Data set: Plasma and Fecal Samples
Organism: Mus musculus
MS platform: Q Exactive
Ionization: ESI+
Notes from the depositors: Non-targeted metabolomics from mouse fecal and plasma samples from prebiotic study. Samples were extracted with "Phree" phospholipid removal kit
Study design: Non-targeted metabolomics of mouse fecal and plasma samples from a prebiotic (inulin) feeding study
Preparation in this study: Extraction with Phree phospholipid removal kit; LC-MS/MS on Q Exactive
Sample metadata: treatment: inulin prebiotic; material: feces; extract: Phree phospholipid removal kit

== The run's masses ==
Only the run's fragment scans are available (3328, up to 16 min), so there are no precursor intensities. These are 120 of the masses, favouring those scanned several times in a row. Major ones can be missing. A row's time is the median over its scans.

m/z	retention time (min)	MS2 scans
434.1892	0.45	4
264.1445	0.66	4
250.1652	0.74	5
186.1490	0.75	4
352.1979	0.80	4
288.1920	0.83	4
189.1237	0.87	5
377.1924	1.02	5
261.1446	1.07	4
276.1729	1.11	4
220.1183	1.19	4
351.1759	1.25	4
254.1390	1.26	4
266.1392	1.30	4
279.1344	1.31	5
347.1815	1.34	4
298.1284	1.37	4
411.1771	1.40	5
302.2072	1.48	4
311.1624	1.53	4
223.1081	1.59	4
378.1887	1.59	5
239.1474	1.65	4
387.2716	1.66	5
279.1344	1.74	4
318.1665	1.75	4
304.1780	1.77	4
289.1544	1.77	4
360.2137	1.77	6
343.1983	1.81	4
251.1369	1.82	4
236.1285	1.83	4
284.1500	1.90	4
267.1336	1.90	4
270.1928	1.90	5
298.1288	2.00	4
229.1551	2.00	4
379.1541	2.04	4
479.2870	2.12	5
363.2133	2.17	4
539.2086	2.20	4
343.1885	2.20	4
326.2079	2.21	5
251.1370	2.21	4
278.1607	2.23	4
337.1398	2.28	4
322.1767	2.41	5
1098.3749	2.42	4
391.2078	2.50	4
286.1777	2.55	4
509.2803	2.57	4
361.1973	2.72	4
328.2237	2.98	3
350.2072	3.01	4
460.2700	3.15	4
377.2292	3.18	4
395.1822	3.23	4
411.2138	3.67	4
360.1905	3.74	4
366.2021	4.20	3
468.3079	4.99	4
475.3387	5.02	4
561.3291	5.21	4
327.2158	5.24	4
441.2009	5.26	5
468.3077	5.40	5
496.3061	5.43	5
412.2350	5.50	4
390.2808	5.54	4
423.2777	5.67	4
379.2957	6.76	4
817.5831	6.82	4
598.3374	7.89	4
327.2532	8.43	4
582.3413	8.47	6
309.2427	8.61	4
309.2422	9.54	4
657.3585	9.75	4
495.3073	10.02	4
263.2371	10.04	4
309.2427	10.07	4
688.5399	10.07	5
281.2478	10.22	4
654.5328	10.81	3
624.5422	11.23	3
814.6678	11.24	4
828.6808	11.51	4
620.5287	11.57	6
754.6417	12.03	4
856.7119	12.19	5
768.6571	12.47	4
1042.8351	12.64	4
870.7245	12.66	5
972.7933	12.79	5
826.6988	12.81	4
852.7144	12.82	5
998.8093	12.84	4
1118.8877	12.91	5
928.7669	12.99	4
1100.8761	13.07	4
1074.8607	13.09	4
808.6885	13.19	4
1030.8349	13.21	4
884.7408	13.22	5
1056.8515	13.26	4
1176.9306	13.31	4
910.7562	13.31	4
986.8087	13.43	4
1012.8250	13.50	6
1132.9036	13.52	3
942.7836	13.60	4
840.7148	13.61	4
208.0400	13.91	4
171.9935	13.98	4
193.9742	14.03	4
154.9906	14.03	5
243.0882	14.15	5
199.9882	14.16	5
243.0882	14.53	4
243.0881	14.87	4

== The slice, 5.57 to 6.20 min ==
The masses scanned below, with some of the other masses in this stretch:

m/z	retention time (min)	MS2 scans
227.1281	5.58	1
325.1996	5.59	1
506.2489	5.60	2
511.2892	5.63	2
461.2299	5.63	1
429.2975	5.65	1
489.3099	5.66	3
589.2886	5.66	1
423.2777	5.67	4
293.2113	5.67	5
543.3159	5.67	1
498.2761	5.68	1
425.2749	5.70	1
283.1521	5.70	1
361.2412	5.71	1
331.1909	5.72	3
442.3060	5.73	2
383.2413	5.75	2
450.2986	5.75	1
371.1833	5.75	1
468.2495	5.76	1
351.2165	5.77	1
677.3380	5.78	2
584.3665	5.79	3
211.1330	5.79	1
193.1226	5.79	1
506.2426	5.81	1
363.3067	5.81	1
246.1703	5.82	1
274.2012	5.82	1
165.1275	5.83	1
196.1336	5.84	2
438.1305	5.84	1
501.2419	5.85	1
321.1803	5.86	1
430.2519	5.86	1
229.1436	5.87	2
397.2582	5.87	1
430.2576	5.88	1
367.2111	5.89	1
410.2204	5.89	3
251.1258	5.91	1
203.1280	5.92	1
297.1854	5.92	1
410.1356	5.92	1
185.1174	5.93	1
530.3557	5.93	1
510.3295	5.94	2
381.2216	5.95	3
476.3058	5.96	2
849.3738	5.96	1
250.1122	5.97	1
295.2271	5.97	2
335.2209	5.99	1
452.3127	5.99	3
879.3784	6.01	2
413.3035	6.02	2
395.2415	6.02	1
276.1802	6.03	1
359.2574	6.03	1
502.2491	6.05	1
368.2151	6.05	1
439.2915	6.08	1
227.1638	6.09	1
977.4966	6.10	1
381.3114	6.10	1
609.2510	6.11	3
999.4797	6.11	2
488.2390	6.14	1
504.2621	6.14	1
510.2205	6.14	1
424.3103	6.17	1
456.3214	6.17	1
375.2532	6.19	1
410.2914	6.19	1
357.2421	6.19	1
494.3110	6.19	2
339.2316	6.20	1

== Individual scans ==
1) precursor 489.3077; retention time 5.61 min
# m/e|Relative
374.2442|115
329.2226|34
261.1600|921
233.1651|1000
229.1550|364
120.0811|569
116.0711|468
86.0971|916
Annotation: Likely formula C26H40N4O5 ([M+H]+, ion C26H41N4O5+).
Possible structures for C26H40N4O5 [M+H]+ (probability): CCC(C)C(N)C(=O)NC(Cc1ccccc1)C(=O)NC(C(=O)N1CCCC1C(=O)O)C(C)CC (in silico): 9% | CCC(C)C(N)C(=O)NC(Cc1ccccc1)C(=O)NC(CC(C)C)C(=O)N1CCCC1C(=O)O (in silico): 3% | CCC(C)C(NC(=O)C(Cc1ccccc1)NC(=O)C(N)CC(C)C)C(=O)N1CCCC1C(=O)O (in silico): 3% | other: 85%
Peak assignments: m/z 374.2442 C21H32N3O3+ | m/z 261.1600 C15H21N2O2+ | m/z 233.1651 C14H21N2O+ | m/z 229.1550 C11H21N2O3+ | m/z 120.0811 C8H10N+ | m/z 116.0711 C5H10NO2+ | m/z 86.0971 C5H12N+

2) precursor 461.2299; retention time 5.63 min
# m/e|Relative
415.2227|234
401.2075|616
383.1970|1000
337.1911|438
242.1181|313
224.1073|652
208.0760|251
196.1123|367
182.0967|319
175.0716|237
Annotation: Likely formula C24H32N2O7 ([M+H]+, ion C24H33N2O7+).
Peak assignments: m/z 415.2227 C23H31N2O5+ (loss of CH2O2) | m/z 401.2075 C22H29N2O5+ (loss of C2H4O2) | m/z 383.1970 C22H27N2O4+ (loss of C2H6O3) | m/z 337.1911 C21H25N2O2+ | m/z 242.1181 C15H16NO2+ | m/z 224.1073 C15H14NO+ | m/z 208.0760 C14H10NO+ | m/z 196.1123 C14H14N+ | m/z 182.0967 C13H12N+ | m/z 175.0716 C6H11N2O4+

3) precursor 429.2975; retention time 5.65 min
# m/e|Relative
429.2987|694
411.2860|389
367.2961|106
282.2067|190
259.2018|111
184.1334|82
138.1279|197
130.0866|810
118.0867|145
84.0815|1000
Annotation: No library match. Candidate ion formulas, none certain: C22H41N2O6+, score 0.55. If right, neutral C22H40N2O6, [M+H]+. Assuming C22H41N2O6+: peaks explained: 411.2860 C22H39N2O5+, 367.2961 C21H39N2O3+, 282.2067 C16H28NO3+, 259.2018 C13H27N2O3+, 184.1334 C10H18NO2+, 138.1279 C9H16N+, 130.0866 C6H12NO2+, 118.0867 C5H12NO2+, 84.0815 C5H10N+.

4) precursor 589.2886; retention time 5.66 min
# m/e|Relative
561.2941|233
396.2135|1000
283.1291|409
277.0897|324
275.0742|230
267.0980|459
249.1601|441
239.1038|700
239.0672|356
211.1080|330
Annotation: Ion formula probably C29H41N4O9+.
Peak assignments: m/z 561.2941 C28H41N4O8+ (loss of CO) | m/z 396.2135 C19H30N3O6+ | m/z 283.1291 C13H19N2O5+ | m/z 277.0897 C21H11N+• | m/z 267.0980 C12H15N2O5+ | m/z 249.1601 C14H21N2O2+ | m/z 239.1038 C11H15N2O4+ | m/z 239.0672 C10H11N2O5+ | m/z 211.1080 C10H15N2O3+

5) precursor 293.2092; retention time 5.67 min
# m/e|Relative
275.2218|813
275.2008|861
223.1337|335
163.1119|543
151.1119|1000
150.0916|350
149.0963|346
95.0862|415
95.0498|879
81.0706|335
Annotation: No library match. No formula scored well. Small ions: 95.0862 C7H11+, 81.0706 C6H9+.

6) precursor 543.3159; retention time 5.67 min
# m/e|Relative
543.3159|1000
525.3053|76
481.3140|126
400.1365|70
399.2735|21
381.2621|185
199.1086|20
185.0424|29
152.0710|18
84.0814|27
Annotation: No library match. Candidate ion formulas, none certain: C27H44N4NaO6+, score 0.20. Losses from the precursor: H2O to 525.3053, C6H10O5 to 381.2621. Small ions: 152.0710 C8H10NO2+, 84.0814 C5H10N+.

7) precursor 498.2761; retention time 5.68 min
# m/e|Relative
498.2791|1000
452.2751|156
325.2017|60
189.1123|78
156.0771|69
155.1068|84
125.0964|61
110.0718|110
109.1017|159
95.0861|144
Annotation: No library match. No formula scored well. Small ions: 156.0771 C6H10N3O2+, 125.0964 C8H13O+, 109.1017 C8H13+, 95.0861 C7H11+.

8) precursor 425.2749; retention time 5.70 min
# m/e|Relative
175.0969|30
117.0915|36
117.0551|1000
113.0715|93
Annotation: Likely formula C20H40O9 ([M+H]+, ion C20H41O9+).
Peak assignments: m/z 117.0551 C5H9O3+

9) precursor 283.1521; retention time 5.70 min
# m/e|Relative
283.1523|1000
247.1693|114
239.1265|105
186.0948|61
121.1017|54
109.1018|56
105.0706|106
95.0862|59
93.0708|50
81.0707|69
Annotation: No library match. No formula scored well. Small ions: 121.1017 C9H13+, 109.1018 C8H13+, 105.0706 C8H9+, 95.0862 C7H11+, 93.0708 C7H9+, 81.0707 C6H9+.

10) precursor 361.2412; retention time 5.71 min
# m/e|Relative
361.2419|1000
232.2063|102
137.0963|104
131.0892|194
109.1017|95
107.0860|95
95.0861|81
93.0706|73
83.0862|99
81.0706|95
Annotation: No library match. No formula scored well. Small ions: 137.0963 C9H13O+, 109.1017 C8H13+, 107.0860 C8H11+, 95.0861 C7H11+, 93.0706 C7H9+, 83.0862 C6H11+, 81.0706 C6H9+.

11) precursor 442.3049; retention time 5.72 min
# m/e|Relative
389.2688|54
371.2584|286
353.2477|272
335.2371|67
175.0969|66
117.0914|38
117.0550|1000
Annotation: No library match. Candidate ion formulas, none certain: C26H40N3O3+, score 0.43. Small ions: 117.0550 C5H9O3+.

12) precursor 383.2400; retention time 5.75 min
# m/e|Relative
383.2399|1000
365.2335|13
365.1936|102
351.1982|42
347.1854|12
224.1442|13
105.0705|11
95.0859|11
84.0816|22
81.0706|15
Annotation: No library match. No formula scored well. Small ions: 105.0705 C8H9+, 95.0859 C7H11+, 84.0816 C5H10N+, 81.0706 C6H9+.

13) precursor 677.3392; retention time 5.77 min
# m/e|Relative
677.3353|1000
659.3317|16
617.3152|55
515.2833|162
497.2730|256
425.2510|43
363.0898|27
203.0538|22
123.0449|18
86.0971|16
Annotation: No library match. Candidate ion formulas, none certain: C33H49N4O11+, score 0.13. Small ions: 123.0449 C7H7O2+, 86.0971 C5H12N+.

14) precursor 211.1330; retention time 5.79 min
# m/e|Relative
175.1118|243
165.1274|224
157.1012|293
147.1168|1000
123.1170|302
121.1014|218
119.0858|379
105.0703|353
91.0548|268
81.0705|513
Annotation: A weak lead: FA 12:2;O2, C12H20O4, [M+H-H2O]+.
Peak assignments: m/z 175.1118 C12H15O+ (loss of 2 H2O) | m/z 165.1274 C11H17O+ (loss of CH2O2) | m/z 157.1012 C12H13+ (loss of 3 H2O) | m/z 147.1168 C11H15+ (loss of CH2O2 + H2O) | m/z 123.1170 C9H15+ (loss of C3H4O3) | m/z 121.1014 C9H13+ (loss of C3H6O3) | m/z 119.0858 C9H11+ (loss of C3H8O3) | m/z 105.0703 C8H9+ | m/z 91.0548 C7H7+ | m/z 81.0705 C6H9+

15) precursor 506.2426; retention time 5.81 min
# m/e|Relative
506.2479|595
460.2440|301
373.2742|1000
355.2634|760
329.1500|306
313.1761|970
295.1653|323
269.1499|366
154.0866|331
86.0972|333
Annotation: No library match. No formula scored well. Small ions: 154.0866 C8H12NO2+, 86.0972 C5H12N+.

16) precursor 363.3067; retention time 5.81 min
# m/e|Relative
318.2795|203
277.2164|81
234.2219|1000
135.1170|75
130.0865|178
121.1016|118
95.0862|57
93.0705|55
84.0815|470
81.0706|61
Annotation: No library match. No formula scored well. Small ions: 135.1170 C10H15+, 130.0865 C6H12NO2+, 121.1016 C9H13+, 95.0862 C7H11+, 93.0705 C7H9+, 84.0815 C5H10N+, 81.0706 C6H9+.

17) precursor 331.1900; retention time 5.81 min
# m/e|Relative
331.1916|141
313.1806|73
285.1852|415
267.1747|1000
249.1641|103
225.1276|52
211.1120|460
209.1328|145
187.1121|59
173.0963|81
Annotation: [M+H]+ of C20H26O4; a weak lead is 15-Hydroxy-7-oxodehydroabietic acid, CC(C)(O)c1ccc2c(c1)C(=O)CC1C(C)(C(=O)O)CCCC21C or something close to it.
Possible structures for C20H26O4 [M+H]+ (probability): 15-Hydroxy-7-oxodehydroabietic acid, CC(C)(O)c1ccc2c(c1)C(=O)CC1C(C)(C(=O)O)CCCC21C: 24% | C=C(CO)c1ccc2c(c1)C(O)CC1C(C)(C(=O)O)CCCC21C: 12% | other: 64%
Peak assignments: m/z 331.1916 C20H27O4+ (precursor) | m/z 313.1806 C20H25O3+ (loss of H2O) | m/z 285.1852 C19H25O2+ (loss of CH2O2) | m/z 267.1747 C19H23O+ (loss of CH2O2 + H2O) | m/z 249.1641 C19H21+ | m/z 225.1276 C16H17O+ | m/z 211.1120 C15H15O+ | m/z 209.1328 C16H17+ | m/z 187.1121 C13H15O+ | m/z 173.0963 C12H13O+

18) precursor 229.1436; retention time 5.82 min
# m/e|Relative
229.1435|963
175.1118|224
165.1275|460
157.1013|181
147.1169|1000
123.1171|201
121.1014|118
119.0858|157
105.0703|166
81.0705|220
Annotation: Appears at about the same time as scan 14, and together they fit one molecule, C12H20O4, as [M+H-H2O]+ there and [M+H]+ here. Level 3: C12H20O4 | [M+H]+ | FA 12:2;O2 or isomer.
Peak assignments: m/z 229.1435 C12H21O4+ (precursor) | m/z 175.1118 C12H15O+ (loss of 3 H2O) | m/z 165.1275 C11H17O+ (loss of CH2O2 + H2O) | m/z 157.1013 C12H13+ | m/z 147.1169 C11H15+ | m/z 123.1171 C9H15+ | m/z 121.1014 C9H13+ | m/z 119.0858 C9H11+ | m/z 105.0703 C8H9+ | m/z 81.0705 C6H9+

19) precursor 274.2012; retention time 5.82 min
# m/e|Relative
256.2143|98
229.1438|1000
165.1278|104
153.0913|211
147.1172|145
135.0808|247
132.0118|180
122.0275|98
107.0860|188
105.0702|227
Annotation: Ion formula probably C14H28NO4+. A better scan would help confirm this.
Peak assignments: m/z 229.1438 C12H21O4+ (loss of C2H7N) | m/z 165.1278 C11H17O+ | m/z 147.1172 C11H15+ | m/z 135.0808 C9H11O+ | m/z 107.0860 C8H11+ | m/z 105.0702 C8H9+

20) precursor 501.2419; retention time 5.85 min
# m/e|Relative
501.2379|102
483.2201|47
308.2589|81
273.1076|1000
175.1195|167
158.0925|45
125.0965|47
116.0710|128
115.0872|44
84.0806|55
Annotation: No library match. No formula scored well. Small ions: 116.0710 C5H10NO2+, 84.0806 C5H10N+.

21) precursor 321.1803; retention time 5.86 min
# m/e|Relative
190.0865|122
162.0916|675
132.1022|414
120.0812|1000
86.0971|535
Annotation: [M+H]+ of C17H24N2O4; a weak lead is CC(=O)NC(Cc1ccccc1)C(=O)NC(CC(C)C)C(=O)O or something close to it. Likely class: Carboxylic acids and derivatives.
Possible structures for C17H24N2O4 [M+H]+ (probability): CC(=O)NC(Cc1ccccc1)C(=O)NC(CC(C)C)C(=O)O: 34% | CCC(C)C(NC(=O)C(Cc1ccccc1)NC(C)=O)C(=O)O (in silico): 3% | 2-[[(2S)-2-acetamido-3-phenylpropanoyl]amino]hexanoic acid, CCCCC(NC(=O)C(Cc1ccccc1)NC(C)=O)C(=O)O: 3% | other: 60%
Peak assignments: m/z 190.0865 C11H12NO2+ | m/z 162.0916 C10H12NO+ | m/z 132.1022 C6H14NO2+ | m/z 120.0812 C8H10N+ | m/z 86.0971 C5H12N+

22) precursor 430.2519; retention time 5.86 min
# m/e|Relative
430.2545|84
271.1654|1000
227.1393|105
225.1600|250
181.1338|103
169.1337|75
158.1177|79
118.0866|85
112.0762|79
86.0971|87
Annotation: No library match. No formula scored well. Small ions: 118.0866 C5H12NO2+, 112.0762 C6H10NO+, 86.0971 C5H12N+.

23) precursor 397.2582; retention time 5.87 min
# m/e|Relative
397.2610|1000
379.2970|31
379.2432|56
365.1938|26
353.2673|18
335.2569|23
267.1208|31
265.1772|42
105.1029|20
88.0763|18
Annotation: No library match. No formula scored well. Small ions: 105.1029 C4H13N2O+, 88.0763 C4H10NO+.

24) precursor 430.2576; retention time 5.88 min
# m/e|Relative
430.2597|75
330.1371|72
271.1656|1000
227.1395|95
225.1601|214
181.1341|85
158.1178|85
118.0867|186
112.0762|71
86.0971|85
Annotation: Ion formula probably C23H37NNaO5+. This ion alone may not settle the call.

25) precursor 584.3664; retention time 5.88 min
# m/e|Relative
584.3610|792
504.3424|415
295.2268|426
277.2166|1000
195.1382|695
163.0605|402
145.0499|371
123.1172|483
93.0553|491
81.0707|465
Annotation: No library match. No formula scored well. Small ions: 123.1172 C9H15+, 93.0553 C3H9O3+, 81.0707 C6H9+.

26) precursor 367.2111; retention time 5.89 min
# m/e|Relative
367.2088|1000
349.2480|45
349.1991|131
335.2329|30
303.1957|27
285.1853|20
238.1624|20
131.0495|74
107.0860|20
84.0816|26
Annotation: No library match. No formula scored well. Losses from the precursor: CH2O2 + H2O to 303.1957. Small ions: 107.0860 C8H11+, 84.0816 C5H10N+.

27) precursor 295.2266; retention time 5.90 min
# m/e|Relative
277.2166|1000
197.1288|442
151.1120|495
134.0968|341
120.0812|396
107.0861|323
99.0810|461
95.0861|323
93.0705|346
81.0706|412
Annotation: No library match. No formula scored well. Losses from the precursor: H2O to 277.2166. Small ions: 151.1120 C10H15O+, 107.0861 C8H11+, 99.0810 C6H11O+, 95.0861 C7H11+, 93.0705 C7H9+, 81.0706 C6H9+.

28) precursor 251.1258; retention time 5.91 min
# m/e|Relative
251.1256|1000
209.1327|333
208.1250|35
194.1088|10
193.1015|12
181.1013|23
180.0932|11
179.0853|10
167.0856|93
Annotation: Ion formula C12H20NaO4+; adduct and structure open. This ion alone may not settle the call.

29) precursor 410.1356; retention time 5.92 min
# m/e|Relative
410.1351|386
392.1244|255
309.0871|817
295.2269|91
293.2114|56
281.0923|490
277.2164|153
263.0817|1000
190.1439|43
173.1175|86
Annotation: Likely formula C21H19N3O6 ([M+H]+, ion C21H20N3O6+).
Possible structures for C21H19N3O6 [M+H]+ (probability): CC(O)C(NC(=O)c1cc2c([nH]c3ccccc32)c(-c2ccc(CO)o2)n1)C(=O)O (in silico): 15% | other: 85%
Peak assignments: m/z 410.1351 C21H20N3O6+ (precursor) | m/z 392.1244 C21H18N3O5+ (loss of H2O) | m/z 309.0871 C17H13N2O4+ | m/z 281.0923 C16H13N2O3+ | m/z 263.0817 C16H11N2O2+

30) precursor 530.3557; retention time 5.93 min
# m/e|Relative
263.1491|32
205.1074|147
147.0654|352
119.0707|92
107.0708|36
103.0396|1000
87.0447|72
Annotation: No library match. Candidate ion formulas, none certain: C24H52NO11+, score 0.14. Small ions: 119.0707 C5H11O3+, 103.0396 C4H7O3+, 87.0447 C4H7O2+.

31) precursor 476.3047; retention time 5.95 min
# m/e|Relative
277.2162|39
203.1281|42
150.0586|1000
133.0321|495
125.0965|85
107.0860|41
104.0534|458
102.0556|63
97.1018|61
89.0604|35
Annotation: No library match. Candidate ion formulas, none certain: C24H46NO6S+, score 0.82. Assuming C24H46NO6S+: assigned ions: 203.1281 C10H19O4+, 150.0586 C5H12NO2S+, 133.0321 C5H9O2S+, 125.0965 C8H13O+, 107.0860 C8H11+, 104.0534 C4H10NS+, 102.0556 C4H8NO2+, 97.1018 C7H13+.

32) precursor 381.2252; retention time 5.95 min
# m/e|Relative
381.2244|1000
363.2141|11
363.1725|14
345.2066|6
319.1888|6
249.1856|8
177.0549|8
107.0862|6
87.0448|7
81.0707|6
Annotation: Ion formula probably C19H34NaO6+. A better scan would help confirm this.
Peak assignments: m/z 381.2244 C19H34NaO6+ (precursor) | m/z 363.2141 C19H32NaO5+ (loss of H2O) | m/z 319.1888 C17H28NaO4+ (loss of C2H6O2) | m/z 249.1856 C16H25O2+ | m/z 177.0549 C10H9O3+ | m/z 107.0862 C8H11+ | m/z 87.0448 C4H7O2+ | m/z 81.0707 C6H9+

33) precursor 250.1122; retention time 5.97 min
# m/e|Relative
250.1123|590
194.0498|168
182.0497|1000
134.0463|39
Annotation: [M+H]+ of C11H15N5S; best candidate, uncertain: N-(3-methylbut-2-enyl)-2-methylsulfanyl-7H-purin-6-amine, CSc1nc(NCC=C(C)C)c2[nH]cnc2n1.
Possible structures for C11H15N5S [M+H]+ (probability): N-(3-methylbut-2-enyl)-2-methylsulfanyl-7H-purin-6-amine, CSc1nc(NCC=C(C)C)c2[nH]cnc2n1: 61% | other: 39%
Peak assignments: m/z 250.1123 C11H16N5S+ (precursor) | m/z 194.0498 C7H8N5S+ (loss of C4H8) | m/z 182.0497 C6H8N5S+ (loss of C5H8)

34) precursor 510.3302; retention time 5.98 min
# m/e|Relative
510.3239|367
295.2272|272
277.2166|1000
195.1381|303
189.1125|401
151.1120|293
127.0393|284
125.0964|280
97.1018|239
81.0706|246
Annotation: Likely formula C24H44O10 ([M+NH4]+, ion C24H48NO10+).
Peak assignments: m/z 510.3239 C24H48NO10+ (precursor) | m/z 277.2166 C18H29O2+ | m/z 195.1381 C12H19O2+ | m/z 189.1125 C9H17O4+ | m/z 151.1120 C10H15O+ | m/z 127.0393 C6H7O3+ | m/z 125.0964 C8H13O+ | m/z 97.1018 C7H13+ | m/z 81.0706 C6H9+

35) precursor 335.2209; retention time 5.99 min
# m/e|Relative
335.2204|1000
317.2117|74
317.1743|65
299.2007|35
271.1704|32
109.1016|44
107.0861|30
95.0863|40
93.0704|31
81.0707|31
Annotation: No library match. No formula scored well. Losses from the precursor: H2O to 317.2117, 2 H2O to 299.2007. Small ions: 109.1016 C8H13+, 107.0861 C8H11+, 95.0863 C7H11+, 93.0704 C7H9+, 81.0707 C6H9+.

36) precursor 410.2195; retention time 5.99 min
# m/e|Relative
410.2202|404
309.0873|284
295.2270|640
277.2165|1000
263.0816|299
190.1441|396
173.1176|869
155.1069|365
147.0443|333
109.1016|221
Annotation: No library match. No formula scored well. Small ions: 155.1069 C9H15O2+, 109.1016 C8H13+.

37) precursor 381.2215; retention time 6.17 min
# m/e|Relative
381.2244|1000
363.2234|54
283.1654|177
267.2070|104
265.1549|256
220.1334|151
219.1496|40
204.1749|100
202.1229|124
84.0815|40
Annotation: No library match. No formula scored well. Small ions: 84.0815 C5H10N+.

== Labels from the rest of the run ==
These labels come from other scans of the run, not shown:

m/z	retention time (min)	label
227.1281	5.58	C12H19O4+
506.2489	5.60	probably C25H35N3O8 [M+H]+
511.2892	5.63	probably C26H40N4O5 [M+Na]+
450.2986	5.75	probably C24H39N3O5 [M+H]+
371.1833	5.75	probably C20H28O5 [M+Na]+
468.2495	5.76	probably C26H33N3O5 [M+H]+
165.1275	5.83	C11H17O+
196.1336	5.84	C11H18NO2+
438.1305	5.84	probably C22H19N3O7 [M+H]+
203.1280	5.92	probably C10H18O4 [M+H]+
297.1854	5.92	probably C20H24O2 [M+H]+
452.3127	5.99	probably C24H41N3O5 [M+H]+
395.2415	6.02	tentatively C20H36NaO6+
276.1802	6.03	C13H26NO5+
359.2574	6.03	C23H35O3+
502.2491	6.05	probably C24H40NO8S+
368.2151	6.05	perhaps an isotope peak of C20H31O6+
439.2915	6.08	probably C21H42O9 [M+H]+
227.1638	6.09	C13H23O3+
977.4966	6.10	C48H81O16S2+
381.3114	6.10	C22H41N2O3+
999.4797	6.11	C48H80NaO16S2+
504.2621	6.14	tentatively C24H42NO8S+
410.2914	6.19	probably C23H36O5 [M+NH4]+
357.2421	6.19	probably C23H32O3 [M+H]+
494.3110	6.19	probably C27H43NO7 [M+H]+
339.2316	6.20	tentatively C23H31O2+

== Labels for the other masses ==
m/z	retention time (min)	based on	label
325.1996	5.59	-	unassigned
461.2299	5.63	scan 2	probably C24H32N2O7 [M+H]+
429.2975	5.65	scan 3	unassigned
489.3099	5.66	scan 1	probably C26H40N4O5 [M+H]+
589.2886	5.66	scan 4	tentatively C29H41N4O9+
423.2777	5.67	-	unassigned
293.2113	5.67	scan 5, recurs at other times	unassigned (perhaps background, or a peak's tail)
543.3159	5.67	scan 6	unassigned
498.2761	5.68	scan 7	unassigned
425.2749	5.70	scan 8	probably C20H40O9 [M+H]+
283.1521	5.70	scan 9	unassigned
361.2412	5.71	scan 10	unassigned
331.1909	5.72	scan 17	tentatively 15-Hydroxy-7-oxodehydroabietic acid or an isomer, C20H26O4 [M+H]+
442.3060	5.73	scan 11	unassigned
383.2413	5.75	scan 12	unassigned
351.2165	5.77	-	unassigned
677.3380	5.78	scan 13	unassigned
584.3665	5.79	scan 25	unassigned
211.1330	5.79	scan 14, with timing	probably [M+H-H2O]+ of the molecule that gives 229.1436 (tentatively FA 12:2;O2 or an isomer)
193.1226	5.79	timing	probably [M+H-2H2O]+ of the molecule that gives 229.1436 (tentatively FA 12:2;O2 or an isomer)
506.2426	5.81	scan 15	unassigned
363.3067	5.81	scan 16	unassigned
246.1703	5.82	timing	probably [M+NH4]+ of the molecule that gives 229.1436 (tentatively FA 12:2;O2 or an isomer)
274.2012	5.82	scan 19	tentatively C14H28NO4+
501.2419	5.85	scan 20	unassigned
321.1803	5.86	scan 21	tentatively CC(=O)NC(Cc1ccccc1)C(=O)NC(CC(C)C)C(=O)O or an isomer, C17H24N2O4 [M+H]+
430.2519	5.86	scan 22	unassigned
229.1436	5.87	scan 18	tentatively FA 12:2;O2 or an isomer, C12H20O4 [M+H]+
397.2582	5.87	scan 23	unassigned
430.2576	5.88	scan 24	tentatively C23H37NNaO5+
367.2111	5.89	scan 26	unassigned
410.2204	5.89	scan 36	unassigned
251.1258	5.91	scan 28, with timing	probably [M+Na]+ of the molecule that gives 229.1436 (tentatively FA 12:2;O2 or an isomer)
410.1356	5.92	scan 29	probably C21H19N3O6 [M+H]+
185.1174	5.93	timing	probably [M+H-H2O]+ of the molecule that gives 203.1280 (C10H18O4)
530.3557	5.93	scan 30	unassigned
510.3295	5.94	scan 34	probably C24H44O10 [M+NH4]+
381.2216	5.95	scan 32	tentatively C19H34NaO6+
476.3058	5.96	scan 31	unassigned
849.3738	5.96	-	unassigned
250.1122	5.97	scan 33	tentatively N-(3-methylbut-2-enyl)-2-methylsulfanyl-7H-purin-6-amine, C11H15N5S [M+H]+
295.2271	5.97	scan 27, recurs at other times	unassigned (perhaps background, or a peak's tail)
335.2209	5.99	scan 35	unassigned
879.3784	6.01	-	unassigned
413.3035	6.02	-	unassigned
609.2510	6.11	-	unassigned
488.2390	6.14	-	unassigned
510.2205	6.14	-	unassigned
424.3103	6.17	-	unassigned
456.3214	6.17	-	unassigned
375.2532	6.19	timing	probably [M+H-H2O]+ of the molecule that gives 410.2914 (C23H36O5)

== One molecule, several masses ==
- At 5.87 min, 5 masses probably come from one molecule, tentatively FA 12:2;O2 or an isomer (C12H20O4): 229.1436 [M+H]+, 251.1258 [M+Na]+, 246.1703 [M+NH4]+, 211.1330 [M+H-H2O]+ and 193.1226 [M+H-2H2O]+.
- At 5.92 min, 2 masses probably come from one molecule, C10H18O4: 203.1280 [M+H]+ and 185.1174 [M+H-H2O]+.
- At 6.19 min, 2 masses probably come from one molecule, C23H36O5: 410.2914 [M+NH4]+ and 375.2532 [M+H-H2O]+.